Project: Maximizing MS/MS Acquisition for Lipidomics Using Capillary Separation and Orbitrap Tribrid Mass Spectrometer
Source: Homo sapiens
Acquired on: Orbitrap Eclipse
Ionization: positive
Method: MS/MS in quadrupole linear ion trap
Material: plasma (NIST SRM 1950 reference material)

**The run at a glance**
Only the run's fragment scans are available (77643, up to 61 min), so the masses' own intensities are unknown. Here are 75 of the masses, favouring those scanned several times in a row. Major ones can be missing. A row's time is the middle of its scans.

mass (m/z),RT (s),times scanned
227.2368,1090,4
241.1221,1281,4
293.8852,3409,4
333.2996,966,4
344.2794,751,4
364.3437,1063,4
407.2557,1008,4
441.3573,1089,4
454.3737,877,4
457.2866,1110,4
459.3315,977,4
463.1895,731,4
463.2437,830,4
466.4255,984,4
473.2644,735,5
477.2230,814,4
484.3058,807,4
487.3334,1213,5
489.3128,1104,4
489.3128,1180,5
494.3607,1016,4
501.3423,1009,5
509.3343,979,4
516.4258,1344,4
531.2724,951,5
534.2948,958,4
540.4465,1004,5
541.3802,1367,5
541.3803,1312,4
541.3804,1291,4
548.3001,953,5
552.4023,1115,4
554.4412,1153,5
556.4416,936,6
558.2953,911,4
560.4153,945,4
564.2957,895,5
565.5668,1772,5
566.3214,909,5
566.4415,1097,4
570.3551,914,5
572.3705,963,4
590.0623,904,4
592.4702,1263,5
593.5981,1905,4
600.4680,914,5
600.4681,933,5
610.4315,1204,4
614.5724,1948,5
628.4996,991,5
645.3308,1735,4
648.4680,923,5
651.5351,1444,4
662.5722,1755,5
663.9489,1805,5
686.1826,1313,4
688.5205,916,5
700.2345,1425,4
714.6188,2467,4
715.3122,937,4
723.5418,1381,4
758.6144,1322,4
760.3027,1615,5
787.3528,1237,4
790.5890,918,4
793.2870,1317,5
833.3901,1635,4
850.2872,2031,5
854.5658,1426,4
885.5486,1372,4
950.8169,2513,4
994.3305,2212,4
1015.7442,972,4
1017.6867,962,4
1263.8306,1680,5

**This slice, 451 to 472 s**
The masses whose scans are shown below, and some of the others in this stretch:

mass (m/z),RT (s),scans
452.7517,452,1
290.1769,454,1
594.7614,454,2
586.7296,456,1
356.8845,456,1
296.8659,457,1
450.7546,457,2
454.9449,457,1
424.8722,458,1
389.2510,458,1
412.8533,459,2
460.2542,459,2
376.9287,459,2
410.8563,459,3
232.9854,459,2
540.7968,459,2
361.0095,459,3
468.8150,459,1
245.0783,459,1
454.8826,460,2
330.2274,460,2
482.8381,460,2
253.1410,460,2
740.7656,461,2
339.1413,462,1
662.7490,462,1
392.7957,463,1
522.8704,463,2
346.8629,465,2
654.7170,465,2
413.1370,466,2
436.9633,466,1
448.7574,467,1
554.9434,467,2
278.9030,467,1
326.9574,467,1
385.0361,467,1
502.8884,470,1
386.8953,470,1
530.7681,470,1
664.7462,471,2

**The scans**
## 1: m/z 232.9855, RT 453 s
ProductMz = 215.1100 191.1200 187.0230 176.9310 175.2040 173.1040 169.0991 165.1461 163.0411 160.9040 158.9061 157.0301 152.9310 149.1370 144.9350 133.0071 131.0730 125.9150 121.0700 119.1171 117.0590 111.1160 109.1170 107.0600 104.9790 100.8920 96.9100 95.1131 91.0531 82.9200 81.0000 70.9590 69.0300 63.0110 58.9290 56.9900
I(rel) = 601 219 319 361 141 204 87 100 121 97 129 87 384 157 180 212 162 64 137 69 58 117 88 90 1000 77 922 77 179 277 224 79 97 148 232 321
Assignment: Not annotated.

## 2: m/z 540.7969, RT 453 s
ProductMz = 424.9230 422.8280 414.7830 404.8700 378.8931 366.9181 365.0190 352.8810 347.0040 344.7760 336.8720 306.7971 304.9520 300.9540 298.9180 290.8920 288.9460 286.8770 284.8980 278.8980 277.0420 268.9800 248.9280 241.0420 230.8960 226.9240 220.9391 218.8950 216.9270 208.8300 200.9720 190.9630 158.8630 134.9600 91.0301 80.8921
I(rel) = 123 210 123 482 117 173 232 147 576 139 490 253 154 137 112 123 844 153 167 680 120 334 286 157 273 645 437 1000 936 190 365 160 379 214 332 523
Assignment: Reads as inorganic or metal-containing ion.

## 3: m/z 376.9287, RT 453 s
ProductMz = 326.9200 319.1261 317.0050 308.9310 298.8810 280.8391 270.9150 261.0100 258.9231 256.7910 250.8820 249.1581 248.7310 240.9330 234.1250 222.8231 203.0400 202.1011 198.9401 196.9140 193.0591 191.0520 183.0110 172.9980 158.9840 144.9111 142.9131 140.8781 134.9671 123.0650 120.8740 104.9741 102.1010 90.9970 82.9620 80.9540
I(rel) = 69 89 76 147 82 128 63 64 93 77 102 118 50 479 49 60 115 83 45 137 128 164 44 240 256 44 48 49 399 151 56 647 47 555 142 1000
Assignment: Reads as inorganic or metal-containing ion.

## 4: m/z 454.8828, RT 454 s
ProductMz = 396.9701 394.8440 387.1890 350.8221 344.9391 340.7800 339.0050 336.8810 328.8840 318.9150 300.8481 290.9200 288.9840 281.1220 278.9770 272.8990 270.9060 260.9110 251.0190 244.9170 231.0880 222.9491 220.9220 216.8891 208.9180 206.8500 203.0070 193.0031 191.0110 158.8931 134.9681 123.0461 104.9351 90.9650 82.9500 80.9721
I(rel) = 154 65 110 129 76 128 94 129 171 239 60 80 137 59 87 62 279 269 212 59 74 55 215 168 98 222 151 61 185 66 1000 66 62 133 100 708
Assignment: Reads as inorganic or metal-containing ion.

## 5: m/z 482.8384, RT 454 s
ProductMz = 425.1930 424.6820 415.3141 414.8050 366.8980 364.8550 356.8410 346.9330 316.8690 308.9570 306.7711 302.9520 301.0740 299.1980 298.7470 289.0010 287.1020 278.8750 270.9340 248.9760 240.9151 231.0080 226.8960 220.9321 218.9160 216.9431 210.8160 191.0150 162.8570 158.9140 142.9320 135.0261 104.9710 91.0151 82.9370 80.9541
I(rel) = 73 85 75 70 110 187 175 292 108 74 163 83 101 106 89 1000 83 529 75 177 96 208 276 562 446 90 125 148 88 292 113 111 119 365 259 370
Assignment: Reads as inorganic or metal-containing ion.

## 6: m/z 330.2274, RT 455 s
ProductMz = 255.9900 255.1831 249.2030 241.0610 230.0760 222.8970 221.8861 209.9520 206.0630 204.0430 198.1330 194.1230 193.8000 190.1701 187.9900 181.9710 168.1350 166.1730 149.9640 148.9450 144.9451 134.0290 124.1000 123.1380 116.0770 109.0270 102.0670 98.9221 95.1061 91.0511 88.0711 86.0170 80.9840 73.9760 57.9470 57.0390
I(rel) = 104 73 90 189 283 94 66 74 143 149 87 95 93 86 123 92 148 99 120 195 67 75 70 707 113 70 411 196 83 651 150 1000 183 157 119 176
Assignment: Tentative composition C17H32NO5+. Much of the strong signal is not assigned to this ion.

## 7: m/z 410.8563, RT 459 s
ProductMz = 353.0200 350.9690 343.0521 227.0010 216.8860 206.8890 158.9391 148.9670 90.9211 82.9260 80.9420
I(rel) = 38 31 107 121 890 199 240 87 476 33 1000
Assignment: Reads as inorganic or metal-containing ion.

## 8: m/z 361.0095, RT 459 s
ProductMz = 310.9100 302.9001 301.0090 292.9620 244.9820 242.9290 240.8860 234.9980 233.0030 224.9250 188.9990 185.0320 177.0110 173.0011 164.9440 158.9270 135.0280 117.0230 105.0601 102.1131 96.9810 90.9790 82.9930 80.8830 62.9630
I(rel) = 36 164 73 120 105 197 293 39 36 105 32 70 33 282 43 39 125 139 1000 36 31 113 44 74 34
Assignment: Reads as inorganic or metal-containing ion. A better scan would help confirm this.

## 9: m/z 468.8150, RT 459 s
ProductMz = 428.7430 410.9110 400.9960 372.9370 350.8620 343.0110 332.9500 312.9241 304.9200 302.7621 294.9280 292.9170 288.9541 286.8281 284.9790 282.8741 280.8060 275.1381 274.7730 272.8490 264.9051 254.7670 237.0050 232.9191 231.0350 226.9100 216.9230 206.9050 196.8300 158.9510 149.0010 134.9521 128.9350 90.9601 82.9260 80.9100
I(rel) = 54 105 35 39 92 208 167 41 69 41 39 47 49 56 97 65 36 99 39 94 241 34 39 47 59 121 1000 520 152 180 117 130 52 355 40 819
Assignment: Reads as inorganic or metal-containing ion.

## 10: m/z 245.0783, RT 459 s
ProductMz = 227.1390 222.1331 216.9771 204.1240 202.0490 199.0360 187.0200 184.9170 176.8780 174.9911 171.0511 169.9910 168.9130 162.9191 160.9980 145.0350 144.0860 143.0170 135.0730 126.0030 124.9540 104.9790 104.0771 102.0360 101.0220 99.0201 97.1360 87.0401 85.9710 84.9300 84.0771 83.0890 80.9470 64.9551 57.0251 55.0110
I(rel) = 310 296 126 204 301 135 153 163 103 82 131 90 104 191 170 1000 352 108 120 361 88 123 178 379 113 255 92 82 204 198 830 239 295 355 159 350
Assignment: Losses from the precursor: C2H6O to 199.0360, C6H10O4 to 99.0201.

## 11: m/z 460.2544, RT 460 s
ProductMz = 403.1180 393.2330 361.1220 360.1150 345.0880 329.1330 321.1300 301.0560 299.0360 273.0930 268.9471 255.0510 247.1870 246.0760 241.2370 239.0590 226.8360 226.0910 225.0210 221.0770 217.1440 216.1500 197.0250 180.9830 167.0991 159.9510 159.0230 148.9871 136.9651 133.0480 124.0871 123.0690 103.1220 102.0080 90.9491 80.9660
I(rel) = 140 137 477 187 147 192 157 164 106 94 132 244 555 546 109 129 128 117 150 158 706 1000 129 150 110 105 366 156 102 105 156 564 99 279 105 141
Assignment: Tentative composition C22H38NO9+. A better scan would help confirm this. Much of the strong signal is not assigned to this ion.

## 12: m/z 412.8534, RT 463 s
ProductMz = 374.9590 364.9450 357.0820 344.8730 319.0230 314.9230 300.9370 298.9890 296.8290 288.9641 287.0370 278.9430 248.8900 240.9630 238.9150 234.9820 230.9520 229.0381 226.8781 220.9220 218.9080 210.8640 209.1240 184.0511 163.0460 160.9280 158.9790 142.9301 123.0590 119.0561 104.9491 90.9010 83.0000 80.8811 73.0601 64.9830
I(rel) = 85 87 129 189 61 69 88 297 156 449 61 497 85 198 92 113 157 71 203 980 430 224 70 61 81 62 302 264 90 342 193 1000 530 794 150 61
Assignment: Reads as inorganic or metal-containing ion.

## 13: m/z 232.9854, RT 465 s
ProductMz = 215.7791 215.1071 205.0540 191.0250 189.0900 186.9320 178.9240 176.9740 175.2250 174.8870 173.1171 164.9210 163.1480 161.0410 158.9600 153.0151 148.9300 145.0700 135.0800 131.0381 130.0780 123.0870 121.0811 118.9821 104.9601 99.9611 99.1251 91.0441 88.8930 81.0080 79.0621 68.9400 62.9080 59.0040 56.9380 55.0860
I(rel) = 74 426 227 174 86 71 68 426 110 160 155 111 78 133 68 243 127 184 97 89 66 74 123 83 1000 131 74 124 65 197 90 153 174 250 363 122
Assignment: Unknown.

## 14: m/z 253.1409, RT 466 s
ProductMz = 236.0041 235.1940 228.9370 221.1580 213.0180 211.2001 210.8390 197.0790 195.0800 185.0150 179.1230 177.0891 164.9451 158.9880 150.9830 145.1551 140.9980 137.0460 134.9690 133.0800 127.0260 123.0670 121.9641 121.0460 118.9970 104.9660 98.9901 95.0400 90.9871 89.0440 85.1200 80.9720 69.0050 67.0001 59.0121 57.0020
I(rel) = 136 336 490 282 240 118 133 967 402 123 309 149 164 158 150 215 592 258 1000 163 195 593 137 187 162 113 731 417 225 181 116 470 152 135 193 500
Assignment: Tentative composition C12H22NaO4+.

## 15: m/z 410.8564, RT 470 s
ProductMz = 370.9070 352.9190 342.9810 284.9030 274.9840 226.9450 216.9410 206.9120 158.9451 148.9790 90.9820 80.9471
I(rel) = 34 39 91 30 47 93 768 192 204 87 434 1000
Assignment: Reads as inorganic or metal-containing ion.

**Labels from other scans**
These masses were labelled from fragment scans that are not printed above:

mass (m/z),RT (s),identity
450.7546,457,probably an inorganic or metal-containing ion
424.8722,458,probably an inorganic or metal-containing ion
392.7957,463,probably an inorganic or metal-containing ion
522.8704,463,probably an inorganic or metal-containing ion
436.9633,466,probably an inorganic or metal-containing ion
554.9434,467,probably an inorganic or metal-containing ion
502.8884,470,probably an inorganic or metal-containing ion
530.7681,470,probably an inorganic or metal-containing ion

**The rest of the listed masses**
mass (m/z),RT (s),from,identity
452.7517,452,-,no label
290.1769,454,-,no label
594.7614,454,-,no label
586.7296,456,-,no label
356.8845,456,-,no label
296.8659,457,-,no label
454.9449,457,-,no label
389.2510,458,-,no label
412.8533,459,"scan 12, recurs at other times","probably an inorganic or metal-containing ion (perhaps background, or a peak's tail)"
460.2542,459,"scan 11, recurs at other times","tentatively C22H38NO9+ (the spectrum may be mixed) (perhaps background, or a peak's tail)"
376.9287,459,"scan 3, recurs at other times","probably an inorganic or metal-containing ion (perhaps background, or a peak's tail)"
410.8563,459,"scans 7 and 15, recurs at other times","probably an inorganic or metal-containing ion (perhaps background, or a peak's tail)"
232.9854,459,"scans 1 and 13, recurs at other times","no label (perhaps background, or a peak's tail)"
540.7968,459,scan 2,probably an inorganic or metal-containing ion
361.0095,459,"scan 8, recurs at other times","probably an inorganic or metal-containing ion (perhaps background, or a peak's tail)"
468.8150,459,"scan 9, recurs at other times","probably an inorganic or metal-containing ion (perhaps background, or a peak's tail)"
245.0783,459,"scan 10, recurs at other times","no label (perhaps background, or a peak's tail)"
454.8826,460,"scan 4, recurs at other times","probably an inorganic or metal-containing ion (perhaps background, or a peak's tail)"
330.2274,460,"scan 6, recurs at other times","tentatively C17H32NO5+ (the spectrum may be mixed) (perhaps background, or a peak's tail)"
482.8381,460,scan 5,probably an inorganic or metal-containing ion
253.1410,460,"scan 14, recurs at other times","tentatively C12H22NaO4+ (perhaps background, or a peak's tail)"
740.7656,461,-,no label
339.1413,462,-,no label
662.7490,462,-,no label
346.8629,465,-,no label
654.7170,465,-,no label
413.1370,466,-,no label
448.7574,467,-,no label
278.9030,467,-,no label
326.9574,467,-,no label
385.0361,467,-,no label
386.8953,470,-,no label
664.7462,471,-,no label